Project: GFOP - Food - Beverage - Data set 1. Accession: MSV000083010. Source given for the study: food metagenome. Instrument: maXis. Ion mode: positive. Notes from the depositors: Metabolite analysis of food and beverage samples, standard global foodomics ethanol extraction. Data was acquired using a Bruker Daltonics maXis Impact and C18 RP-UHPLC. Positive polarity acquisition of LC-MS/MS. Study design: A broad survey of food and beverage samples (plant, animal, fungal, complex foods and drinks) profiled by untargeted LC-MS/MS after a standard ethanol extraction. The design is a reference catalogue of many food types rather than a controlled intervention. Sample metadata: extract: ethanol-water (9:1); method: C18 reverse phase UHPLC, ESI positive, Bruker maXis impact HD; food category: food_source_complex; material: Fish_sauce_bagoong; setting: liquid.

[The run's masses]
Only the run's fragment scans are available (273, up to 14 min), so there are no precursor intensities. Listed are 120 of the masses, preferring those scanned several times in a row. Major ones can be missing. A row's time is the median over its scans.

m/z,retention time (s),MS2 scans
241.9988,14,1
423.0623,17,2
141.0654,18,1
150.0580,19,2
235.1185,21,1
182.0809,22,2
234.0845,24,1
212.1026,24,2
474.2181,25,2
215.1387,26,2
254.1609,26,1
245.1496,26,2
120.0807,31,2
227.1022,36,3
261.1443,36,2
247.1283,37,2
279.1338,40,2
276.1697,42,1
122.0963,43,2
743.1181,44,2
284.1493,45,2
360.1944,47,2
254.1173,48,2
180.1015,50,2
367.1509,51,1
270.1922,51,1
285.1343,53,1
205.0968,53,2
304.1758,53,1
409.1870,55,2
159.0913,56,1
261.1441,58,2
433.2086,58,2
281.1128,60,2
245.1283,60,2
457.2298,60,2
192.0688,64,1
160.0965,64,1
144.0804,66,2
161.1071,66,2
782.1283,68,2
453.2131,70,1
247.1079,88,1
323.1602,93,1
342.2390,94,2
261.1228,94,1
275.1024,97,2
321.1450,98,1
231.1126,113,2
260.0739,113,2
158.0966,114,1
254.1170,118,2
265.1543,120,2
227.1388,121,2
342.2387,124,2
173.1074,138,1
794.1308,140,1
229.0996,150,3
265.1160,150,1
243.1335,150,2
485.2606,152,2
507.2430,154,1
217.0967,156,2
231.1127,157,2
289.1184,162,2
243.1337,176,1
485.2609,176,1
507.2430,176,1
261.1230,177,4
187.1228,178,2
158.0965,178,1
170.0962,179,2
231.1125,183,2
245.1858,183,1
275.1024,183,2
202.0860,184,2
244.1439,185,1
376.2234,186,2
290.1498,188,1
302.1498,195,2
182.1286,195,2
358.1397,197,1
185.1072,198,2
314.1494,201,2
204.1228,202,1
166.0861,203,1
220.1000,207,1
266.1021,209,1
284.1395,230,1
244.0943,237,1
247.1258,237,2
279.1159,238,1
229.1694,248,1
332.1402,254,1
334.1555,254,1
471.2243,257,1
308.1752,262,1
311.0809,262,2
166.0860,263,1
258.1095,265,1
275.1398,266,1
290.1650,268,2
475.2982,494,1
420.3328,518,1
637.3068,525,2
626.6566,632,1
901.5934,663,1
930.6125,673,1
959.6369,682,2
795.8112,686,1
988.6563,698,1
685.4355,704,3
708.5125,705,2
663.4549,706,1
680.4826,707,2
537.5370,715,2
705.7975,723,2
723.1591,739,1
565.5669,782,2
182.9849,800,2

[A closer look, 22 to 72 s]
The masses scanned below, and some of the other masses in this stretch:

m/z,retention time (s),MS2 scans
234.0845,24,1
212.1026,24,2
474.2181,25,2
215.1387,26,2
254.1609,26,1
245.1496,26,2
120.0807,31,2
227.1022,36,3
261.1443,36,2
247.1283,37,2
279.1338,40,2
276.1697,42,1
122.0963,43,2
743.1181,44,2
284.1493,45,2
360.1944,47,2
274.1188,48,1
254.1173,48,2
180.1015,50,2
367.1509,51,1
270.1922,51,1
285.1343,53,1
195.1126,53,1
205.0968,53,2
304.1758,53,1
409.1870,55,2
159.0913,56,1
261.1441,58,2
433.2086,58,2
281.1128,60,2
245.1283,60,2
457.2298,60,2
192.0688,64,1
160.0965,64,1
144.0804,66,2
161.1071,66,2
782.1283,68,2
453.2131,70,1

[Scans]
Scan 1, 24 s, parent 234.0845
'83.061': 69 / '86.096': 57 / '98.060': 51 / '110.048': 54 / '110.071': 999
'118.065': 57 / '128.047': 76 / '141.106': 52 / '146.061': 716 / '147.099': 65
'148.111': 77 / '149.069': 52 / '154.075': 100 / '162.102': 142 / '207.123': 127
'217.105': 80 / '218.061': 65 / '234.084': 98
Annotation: C9H13N3NaO3+; most likely C9H13N3O3 as [M+Na]+. No structure assigned. This ion alone may not settle the call. Estimated probability 0.86.
Fragment ions: 86.096 = C5H12N+; 98.060 = C5H8NO+; 110.071 = C5H8N3+; 118.065 = C8H8N+; 128.047 = C7H7NNa+; 146.061 = C9H8NO+; 149.069 = C6H10N2NaO+; 234.084 = C9H13N3NaO3+ precursor

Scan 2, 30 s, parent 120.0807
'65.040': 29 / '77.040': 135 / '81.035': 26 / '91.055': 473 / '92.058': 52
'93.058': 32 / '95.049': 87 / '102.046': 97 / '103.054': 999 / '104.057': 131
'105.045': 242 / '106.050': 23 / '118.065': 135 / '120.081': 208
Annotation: The ion is C8H10N+. Estimated probability 1.00.
Fragment ions: 91.055 = C7H7+; 103.054 = C8H7+; 120.081 = C8H10N+ precursor

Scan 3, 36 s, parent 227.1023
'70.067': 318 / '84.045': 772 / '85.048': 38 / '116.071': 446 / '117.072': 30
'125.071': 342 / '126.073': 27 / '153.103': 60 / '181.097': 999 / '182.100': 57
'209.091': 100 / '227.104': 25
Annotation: Putatively PyroGlu-Pro (C10H14N2O4, [M+H]+): O=C1CCC(C(=O)N2CCCC2C(=O)O)N1.
Fragment ions: 84.045 = C4H6NO+; 116.071 = C5H10NO2+; 125.071 = C6H9N2O+; 181.097 = C9H13N2O2+; 209.091 = C10H13N2O3+; 227.104 = C10H15N2O4+ precursor

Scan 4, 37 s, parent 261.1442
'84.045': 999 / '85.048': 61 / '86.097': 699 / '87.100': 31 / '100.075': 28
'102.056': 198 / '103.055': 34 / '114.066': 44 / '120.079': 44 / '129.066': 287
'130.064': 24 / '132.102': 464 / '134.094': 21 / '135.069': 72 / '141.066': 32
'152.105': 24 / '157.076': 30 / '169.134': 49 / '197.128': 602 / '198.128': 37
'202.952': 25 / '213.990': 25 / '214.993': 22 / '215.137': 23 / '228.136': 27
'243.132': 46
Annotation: C11H21N2O5+; most likely C11H20N2O5 as [M+H]+. No structure assigned. Estimated probability 0.96.
Fragment ions: 84.045 = C4H6NO+; 86.097 = C5H12N+; 129.066 = C5H9N2O2+; 132.102 = C6H14NO2+; 169.134 = C9H17N2O+; 197.128 = C10H17N2O2+
Ranked candidates for C11H20N2O5 [M+H]+: glutamylisoleucine, CCC(C)C(NC(=O)C(N)CCC(=O)O)C(=O)O 43%; Glu-Leu, CC(C)CC(NC(=O)C(N)CCC(=O)O)C(=O)O 3%; gamma-Glu-Ile, CCC(C)C(NC(=O)CCC(N)C(=O)O)C(=O)O 3%; something else 51%

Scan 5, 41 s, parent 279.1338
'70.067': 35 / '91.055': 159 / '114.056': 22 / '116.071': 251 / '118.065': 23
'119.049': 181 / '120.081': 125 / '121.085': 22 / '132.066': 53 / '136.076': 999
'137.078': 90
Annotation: C14H18N2O4, [M+H]+: tyrosyl-proline or an isomer (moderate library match). NC(Cc1ccc(O)cc1)C(=O)N1CCCC1C(=O)O.
Fragment ions: 91.055 = C7H7+; 116.071 = C5H10NO2+; 118.065 = C8H8N+; 119.049 = C8H7O+; 136.076 = C8H10NO+

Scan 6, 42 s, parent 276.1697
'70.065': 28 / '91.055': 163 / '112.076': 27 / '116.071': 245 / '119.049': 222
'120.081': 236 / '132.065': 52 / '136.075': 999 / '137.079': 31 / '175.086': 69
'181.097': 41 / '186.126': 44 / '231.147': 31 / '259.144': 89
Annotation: C15H22N3O2+; most likely C15H21N3O2 as [M+H]+. No structure assigned. Estimated probability 0.70.
Fragment ions: 116.071 = C5H10NO2+; 119.049 = C8H7O+; 120.081 = C8H10N+; 136.075 = C8H10NO+; 175.086 = C10H11N2O+; 181.097 = C9H13N2O2+; 259.144 = C15H19N2O2+
Ranked candidates for C15H21N3O2 [M+H]+: 3-(4-aminobutyl)-6-benzylpiperazine-2,5-dione, NCCCCC1NC(=O)C(Cc2ccccc2)NC1=O 22%; CC(C)C1(C)N=C(C(N)Cc2ccc(O)cc2)NC1=O 6%; something else 72%

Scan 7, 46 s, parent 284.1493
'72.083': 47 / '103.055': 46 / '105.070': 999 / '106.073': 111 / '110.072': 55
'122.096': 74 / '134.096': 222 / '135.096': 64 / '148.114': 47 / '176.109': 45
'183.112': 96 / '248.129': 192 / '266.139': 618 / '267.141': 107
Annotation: C14H22NO5+; most likely C14H21NO5 as [M+H]+. No structure assigned. Estimated probability 0.97.
Fragment ions: 103.055 = C8H7+; 105.070 = C8H9+; 122.096 = C8H12N+; 134.096 = C9H12N+; 248.129 = C14H18NO3+; 266.139 = C14H20NO4+
Ranked candidates for C14H21NO5 [M+H]+: 3,4,5,6-tetrahydroxy-2-(2-phenylethylamino)hexanal, O=CC(NCCc1ccccc1)C(O)C(O)C(O)CO 14%; OCC1OC(O)(CNCCc2ccccc2)C(O)C1O (in silico) 5%; OC1COC(O)(CNCCc2ccccc2)C(O)C1O (in silico) 5%; OCC1(O)OC(CNCCc2ccccc2)C(O)C1O 3%; something else 73%

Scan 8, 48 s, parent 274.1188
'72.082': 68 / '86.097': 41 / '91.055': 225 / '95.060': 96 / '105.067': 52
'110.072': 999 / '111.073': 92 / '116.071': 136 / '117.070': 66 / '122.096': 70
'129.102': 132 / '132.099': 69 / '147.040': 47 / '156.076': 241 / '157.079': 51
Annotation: Fragments with one fitting formula: 122.096 C8H12N+, 117.070 C9H9+, 110.072 C5H8N3+, 95.060 C5H7N2+. Possible markers: 110.072 (histidine immonium). Formula candidates: C14H16N3O3+, score 0.14. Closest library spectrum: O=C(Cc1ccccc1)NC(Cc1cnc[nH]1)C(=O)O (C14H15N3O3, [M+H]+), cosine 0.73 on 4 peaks; too weak to name it.

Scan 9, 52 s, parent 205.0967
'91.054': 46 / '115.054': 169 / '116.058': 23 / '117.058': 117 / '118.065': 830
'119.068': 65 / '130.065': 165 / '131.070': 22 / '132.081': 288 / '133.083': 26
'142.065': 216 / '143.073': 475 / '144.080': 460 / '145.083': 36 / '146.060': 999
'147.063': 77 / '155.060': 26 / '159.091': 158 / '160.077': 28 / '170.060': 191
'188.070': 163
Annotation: [M+H]+ of Tryptophan (C11H12N2O2); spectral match. NC(Cc1c[nH]c2ccccc12)C(=O)O.
Fragment ions: 91.054 = C7H7+; 115.054 = C9H7+; 118.065 = C8H8N+; 130.065 = C9H8N+ indolylmethyl (quinolinium); 132.081 = C9H10N+; 142.065 = C10H8N+; 143.073 = C10H9N+•; 144.080 = C10H10N+; 146.060 = C9H8NO+; 159.091 = C10H11N2+ tryptophan immonium; 170.060 = C11H8NO+; 188.070 = C11H10NO2+

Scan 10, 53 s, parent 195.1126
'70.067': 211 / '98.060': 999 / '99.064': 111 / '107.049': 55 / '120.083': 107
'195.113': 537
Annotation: The ion is C10H15N2O2+. Estimated probability 1.00.
Fragment ions: 98.060 = C5H8NO+; 107.049 = C7H7O+; 195.113 = C10H15N2O2+ precursor

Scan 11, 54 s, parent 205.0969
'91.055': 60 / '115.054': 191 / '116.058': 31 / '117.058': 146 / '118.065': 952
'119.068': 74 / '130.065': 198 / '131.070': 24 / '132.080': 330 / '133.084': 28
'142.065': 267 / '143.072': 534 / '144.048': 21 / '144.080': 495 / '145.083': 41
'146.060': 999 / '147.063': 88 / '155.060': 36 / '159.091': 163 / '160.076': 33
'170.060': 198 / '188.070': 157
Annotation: Putatively Tryptophan (C11H12N2O2, [M+H]+): NC(Cc1c[nH]c2ccccc12)C(=O)O.
Fragment ions: 91.055 = C7H7+; 115.054 = C9H7+; 118.065 = C8H8N+; 130.065 = C9H8N+ indolylmethyl (quinolinium); 132.080 = C9H10N+; 142.065 = C10H8N+; 143.072 = C10H9N+•; 144.080 = C10H10N+; 146.060 = C9H8NO+; 159.091 = C10H11N2+ tryptophan immonium; 170.060 = C11H8NO+; 188.070 = C11H10NO2+

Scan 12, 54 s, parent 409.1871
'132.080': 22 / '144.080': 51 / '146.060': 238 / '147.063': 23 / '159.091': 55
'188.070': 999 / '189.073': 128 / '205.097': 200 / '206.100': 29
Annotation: Appears at about the same time as scan 9, and the two masses fit one molecule, C11H12N2O2, as [M+H]+ there and [2M+H]+ here. That would make the ion C22H25N4O4+.
Fragment ions: 144.080 = C10H10N+; 146.060 = C9H8NO+; 159.091 = C10H11N2+; 188.070 = C11H10NO2+; 205.097 = C11H13N2O2+

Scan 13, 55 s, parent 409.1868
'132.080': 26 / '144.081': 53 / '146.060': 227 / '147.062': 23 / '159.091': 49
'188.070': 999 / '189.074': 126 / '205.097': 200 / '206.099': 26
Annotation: Comes out with scan 9, and the two masses fit one molecule, C11H12N2O2, as [M+H]+ there and [2M+H]+ here. So this ion is probably C22H25N4O4+.
Fragment ions: 144.081 = C10H10N+; 146.060 = C9H8NO+; 159.091 = C10H11N2+; 188.070 = C11H10NO2+; 205.097 = C11H13N2O2+

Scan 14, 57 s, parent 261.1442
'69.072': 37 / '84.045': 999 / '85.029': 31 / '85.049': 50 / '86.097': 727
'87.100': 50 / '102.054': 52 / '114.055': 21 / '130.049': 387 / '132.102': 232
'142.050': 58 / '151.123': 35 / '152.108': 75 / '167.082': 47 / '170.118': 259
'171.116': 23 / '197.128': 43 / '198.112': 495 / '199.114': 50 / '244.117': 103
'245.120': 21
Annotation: Level 2: gamma-Glutamylleucine | C11H20N2O5 | [M+H]+ | CC(C)CC(NC(=O)CCC(N)C(=O)O)C(=O)O A positional isomer or stereoisomer could give the same spectrum.
Fragment ions: 84.045 = C4H6NO+; 86.097 = C5H12N+; 130.049 = C5H8NO3+; 132.102 = C6H14NO2+; 142.050 = C6H8NO3+; 170.118 = C9H16NO2+; 197.128 = C10H17N2O2+; 198.112 = C10H16NO3+

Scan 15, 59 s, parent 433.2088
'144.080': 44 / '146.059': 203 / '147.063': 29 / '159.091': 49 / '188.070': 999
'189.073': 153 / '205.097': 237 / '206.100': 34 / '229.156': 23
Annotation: C21H29N4O6+; most likely C21H28N4O6 as [M+H]+. No structure assigned. Estimated probability 0.98.
Fragment ions: 144.080 = C10H10N+; 146.059 = C9H8NO+; 159.091 = C10H11N2+; 188.070 = C11H10NO2+; 205.097 = C11H13N2O2+

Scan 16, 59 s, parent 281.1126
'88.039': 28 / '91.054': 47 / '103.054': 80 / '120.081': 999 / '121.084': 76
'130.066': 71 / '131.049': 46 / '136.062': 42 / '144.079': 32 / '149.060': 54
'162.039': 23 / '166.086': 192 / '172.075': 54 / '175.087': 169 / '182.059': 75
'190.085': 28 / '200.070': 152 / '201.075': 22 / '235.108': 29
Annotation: Neutral formula C13H16N2O5 ([M+H]+); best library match Asp-Phe, SMILES NC(CC(=O)O)C(O)=NC(Cc1ccccc1)C(=O)O.
Fragment ions: 88.039 = C3H6NO2+; 91.054 = C7H7+ benzyl/tropylium; 103.054 = C8H7+; 120.081 = C8H10N+ phenylalanine immonium; 130.066 = C9H8N+; 131.049 = C9H7O+; 149.060 = C9H9O2+; 166.086 = C9H12NO2+; 172.075 = C11H10NO+; 175.087 = C10H11N2O+; 182.059 = C12H8NO+; 200.070 = C12H10NO2+; 235.108 = C12H15N2O3+

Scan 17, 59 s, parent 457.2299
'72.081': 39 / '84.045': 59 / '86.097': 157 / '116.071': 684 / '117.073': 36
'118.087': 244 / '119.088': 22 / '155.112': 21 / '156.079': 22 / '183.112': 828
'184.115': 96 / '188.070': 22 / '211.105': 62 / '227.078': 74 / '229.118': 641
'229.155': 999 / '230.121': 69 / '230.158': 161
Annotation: Tentative composition C20H33N4O8+. Estimated probability 0.58.
Fragment ions: 84.045 = C4H6NO+; 86.097 = C5H12N+; 116.071 = C5H10NO2+; 118.087 = C5H12NO2+; 183.112 = C9H15N2O2+; 227.078 = C8H11N4O4+; 229.118 = C10H17N2O4+; 229.155 = C11H21N2O3+

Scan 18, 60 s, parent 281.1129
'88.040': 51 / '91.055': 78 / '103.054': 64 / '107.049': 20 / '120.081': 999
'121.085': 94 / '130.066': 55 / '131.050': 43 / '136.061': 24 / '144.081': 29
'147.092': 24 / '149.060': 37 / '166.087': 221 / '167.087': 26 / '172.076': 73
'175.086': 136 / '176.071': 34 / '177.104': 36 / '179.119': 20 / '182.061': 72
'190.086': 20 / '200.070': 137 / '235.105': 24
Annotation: Putatively Asp-Phe (C13H16N2O5, [M+H]+): NC(CC(=O)O)C(O)=NC(Cc1ccccc1)C(=O)O.
Fragment ions: 88.040 = C3H6NO2+; 91.055 = C7H7+ benzyl/tropylium; 103.054 = C8H7+; 107.049 = C7H7O+; 120.081 = C8H10N+ phenylalanine immonium; 130.066 = C9H8N+; 144.081 = C10H10N+; 149.060 = C9H9O2+; 166.087 = C9H12NO2+; 172.076 = C11H10NO+; 175.086 = C10H11N2O+; 190.086 = C11H12NO2+; 200.070 = C12H10NO2+

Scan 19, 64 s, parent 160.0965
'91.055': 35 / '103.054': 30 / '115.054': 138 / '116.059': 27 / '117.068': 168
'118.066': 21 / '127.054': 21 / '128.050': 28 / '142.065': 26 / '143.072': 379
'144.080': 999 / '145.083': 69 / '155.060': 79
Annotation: The ion is C7H14NO3+. Some main peaks are unassigned, so the spectrum may be mixed.

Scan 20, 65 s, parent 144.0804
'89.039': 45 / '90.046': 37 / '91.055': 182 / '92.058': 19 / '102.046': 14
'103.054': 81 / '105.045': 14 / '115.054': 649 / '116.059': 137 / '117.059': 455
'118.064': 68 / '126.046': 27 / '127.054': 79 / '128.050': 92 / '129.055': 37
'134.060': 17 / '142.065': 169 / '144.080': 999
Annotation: The ion is C10H10N+. Estimated probability 1.00. Class: Indoles and derivatives.
Fragment ions: 89.039 = C7H5+; 91.055 = C7H7+; 103.054 = C8H7+; 115.054 = C9H7+; 127.054 = C10H7+; 128.050 = C9H6N+; 144.080 = C10H10N+ precursor

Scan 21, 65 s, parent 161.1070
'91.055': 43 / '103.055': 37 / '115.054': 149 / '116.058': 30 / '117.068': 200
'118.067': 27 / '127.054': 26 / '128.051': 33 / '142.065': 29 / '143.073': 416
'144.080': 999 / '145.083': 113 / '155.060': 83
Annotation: [M+H]+ of C10H12N2, probably Tryptamine, NCCc1c[nH]c2ccccc12. Estimated probability 0.83. Class: Indoles and derivatives.
Fragment ions: 91.055 = C7H7+; 115.054 = C9H7+; 143.073 = C10H9N+•; 144.080 = C10H10N+
Ranked candidates for C10H12N2 [M+H]+: Tryptamine, NCCc1c[nH]c2ccccc12 83%; something else 17%

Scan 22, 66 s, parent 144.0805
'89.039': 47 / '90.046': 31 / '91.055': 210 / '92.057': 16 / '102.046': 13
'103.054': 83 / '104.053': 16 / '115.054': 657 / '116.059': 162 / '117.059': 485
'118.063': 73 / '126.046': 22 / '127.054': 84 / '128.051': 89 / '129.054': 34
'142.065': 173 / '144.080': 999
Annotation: Appears at about the same time as scan 21, and together they fit one molecule, C10H12N2, as [M+H]+ there and [M+H-NH3]+ here. That would make the ion C10H10N+.
Fragment ions: 89.039 = C7H5+; 91.055 = C7H7+; 103.054 = C8H7+; 115.054 = C9H7+; 127.054 = C10H7+; 144.080 = C10H10N+ precursor

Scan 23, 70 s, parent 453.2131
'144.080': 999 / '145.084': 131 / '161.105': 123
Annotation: Tentative composition C24H29N4O5+. Estimated probability 0.50.
Fragment ions: 144.080 = C10H10N+

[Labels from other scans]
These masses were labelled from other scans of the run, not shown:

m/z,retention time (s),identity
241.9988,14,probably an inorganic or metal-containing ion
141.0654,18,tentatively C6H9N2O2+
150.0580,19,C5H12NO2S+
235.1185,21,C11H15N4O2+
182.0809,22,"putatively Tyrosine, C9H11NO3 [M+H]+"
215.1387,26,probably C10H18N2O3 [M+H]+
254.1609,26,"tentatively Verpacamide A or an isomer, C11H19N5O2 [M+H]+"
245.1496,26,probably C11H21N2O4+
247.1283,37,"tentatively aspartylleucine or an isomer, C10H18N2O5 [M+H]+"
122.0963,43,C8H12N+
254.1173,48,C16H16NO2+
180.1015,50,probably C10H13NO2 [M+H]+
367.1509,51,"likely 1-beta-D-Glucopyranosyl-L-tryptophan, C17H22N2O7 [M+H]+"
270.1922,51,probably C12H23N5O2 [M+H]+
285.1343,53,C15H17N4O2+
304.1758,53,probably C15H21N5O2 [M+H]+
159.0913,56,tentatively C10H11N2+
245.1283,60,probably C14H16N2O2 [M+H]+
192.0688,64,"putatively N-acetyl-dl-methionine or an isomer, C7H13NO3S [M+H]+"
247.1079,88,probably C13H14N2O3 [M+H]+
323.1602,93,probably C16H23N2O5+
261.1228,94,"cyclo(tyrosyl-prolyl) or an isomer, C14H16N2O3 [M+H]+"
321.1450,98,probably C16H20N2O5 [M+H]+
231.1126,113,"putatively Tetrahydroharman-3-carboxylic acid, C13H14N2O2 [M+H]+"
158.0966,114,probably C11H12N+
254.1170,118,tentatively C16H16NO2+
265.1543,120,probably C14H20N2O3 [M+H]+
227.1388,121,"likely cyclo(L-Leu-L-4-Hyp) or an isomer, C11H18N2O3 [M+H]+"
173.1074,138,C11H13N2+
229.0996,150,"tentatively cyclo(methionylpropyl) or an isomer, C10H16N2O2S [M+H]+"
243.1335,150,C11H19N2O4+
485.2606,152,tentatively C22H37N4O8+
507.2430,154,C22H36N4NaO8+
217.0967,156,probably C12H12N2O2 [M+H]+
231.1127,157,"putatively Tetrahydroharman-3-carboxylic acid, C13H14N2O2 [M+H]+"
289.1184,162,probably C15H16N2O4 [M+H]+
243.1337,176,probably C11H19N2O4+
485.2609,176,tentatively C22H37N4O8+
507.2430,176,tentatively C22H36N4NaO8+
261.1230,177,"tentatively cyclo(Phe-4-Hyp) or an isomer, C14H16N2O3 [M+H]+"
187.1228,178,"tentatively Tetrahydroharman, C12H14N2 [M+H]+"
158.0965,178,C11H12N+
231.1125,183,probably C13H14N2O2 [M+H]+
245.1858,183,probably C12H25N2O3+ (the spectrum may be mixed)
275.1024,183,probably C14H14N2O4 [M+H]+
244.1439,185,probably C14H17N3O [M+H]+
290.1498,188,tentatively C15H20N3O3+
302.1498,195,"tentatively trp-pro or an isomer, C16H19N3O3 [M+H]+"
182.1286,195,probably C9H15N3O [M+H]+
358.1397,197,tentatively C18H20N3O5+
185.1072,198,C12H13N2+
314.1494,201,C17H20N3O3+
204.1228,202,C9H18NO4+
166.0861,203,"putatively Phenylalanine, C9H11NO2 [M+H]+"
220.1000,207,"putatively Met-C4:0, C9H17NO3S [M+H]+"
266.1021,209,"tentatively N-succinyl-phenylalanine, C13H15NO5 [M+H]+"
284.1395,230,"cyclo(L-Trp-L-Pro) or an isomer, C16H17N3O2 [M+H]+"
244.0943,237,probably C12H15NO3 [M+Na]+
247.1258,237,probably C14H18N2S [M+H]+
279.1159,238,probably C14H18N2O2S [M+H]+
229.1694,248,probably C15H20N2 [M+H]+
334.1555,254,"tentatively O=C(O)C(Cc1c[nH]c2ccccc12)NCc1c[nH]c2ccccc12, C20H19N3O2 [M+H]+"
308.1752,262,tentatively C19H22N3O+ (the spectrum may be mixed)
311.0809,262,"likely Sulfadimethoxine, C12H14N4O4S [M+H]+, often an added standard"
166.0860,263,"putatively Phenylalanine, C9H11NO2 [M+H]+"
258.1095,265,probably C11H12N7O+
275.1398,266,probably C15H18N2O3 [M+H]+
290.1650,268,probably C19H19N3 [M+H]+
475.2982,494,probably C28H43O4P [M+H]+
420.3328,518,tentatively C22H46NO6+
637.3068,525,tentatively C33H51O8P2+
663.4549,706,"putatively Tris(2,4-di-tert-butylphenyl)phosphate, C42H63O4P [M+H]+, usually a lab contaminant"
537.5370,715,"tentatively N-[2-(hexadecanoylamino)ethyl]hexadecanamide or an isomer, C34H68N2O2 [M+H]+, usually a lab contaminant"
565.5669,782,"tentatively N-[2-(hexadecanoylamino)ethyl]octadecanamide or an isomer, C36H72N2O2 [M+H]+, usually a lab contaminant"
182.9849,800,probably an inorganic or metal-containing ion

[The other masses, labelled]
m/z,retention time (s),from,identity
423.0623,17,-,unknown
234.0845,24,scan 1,probably C9H13N3O3 [M+Na]+
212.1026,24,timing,probably [M+H]+ of the molecule that gives 234.0845 (C9H13N3O3)
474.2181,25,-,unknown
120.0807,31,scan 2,C8H10N+
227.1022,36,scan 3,"putatively PyroGlu-Pro, C10H14N2O4 [M+H]+"
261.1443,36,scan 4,probably C11H20N2O5 [M+H]+
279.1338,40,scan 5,"tentatively tyrosyl-proline or an isomer, C14H18N2O4 [M+H]+"
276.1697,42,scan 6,probably C15H21N3O2 [M+H]+
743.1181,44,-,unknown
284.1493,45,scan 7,probably C14H21NO5 [M+H]+
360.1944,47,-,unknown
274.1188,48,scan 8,unknown
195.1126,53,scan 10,C10H15N2O2+
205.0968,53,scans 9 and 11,"putatively Tryptophan, C11H12N2O2 [M+H]+"
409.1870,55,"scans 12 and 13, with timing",probably [2M+H]+ of the molecule that gives 205.0968 (putatively Tryptophan)
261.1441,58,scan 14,"putatively gamma-Glutamylleucine or an isomer, C11H20N2O5 [M+H]+"
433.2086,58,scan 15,probably C21H28N4O6 [M+H]+
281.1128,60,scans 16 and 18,"putatively Asp-Phe, C13H16N2O5 [M+H]+"
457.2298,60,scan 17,tentatively C20H33N4O8+
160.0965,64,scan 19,probably C7H14NO3+ (the spectrum may be mixed)
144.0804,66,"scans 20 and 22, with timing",probably [M+H-NH3]+ of the molecule that gives 161.1071 (likely Tryptamine)
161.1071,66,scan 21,"likely Tryptamine, C10H12N2 [M+H]+"
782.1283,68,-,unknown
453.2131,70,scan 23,tentatively C24H29N4O5+
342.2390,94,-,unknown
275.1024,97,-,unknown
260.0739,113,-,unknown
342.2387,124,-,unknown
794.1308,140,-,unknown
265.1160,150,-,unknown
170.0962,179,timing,probably [M+H-NH3]+ of the molecule that gives 187.1228 (tentatively Tetrahydroharman)
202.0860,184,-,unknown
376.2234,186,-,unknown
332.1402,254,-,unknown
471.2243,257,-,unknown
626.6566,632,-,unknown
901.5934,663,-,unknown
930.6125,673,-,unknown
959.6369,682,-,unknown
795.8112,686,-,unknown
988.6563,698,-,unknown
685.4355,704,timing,"probably [M+Na]+ of the molecule that gives 663.4549 (putatively Tris(2,4-di-tert-butylphenyl)phosphate), usually a lab contaminant"
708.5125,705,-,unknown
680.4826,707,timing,"probably [M+NH4]+ of the molecule that gives 663.4549 (putatively Tris(2,4-di-tert-butylphenyl)phosphate), usually a lab contaminant"
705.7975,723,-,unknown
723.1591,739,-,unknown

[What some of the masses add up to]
- At 24 s, 2 masses probably come from one molecule, C9H13N3O3: 234.0845 [M+Na]+ and 212.1026 [M+H]+.
- At 53 s, 2 masses probably come from one molecule, putatively Tryptophan (C11H12N2O2): 205.0968 [M+H]+ and 409.1870 [2M+H]+.
- At 66 s, 2 masses probably come from one molecule, likely Tryptamine (C10H12N2): 161.1071 [M+H]+ and 144.0804 [M+H-NH3]+.
- At 178 s, 2 masses probably come from one molecule, tentatively Tetrahydroharman (C12H14N2): 187.1228 [M+H]+ and 170.0962 [M+H-NH3]+.
- At 706 s, 3 masses probably come from one molecule, putatively Tris(2,4-di-tert-butylphenyl)phosphate (C42H63O4P), usually a lab contaminant: 663.4549 [M+H]+, 685.4355 [M+Na]+ and 680.4826 [M+NH4]+.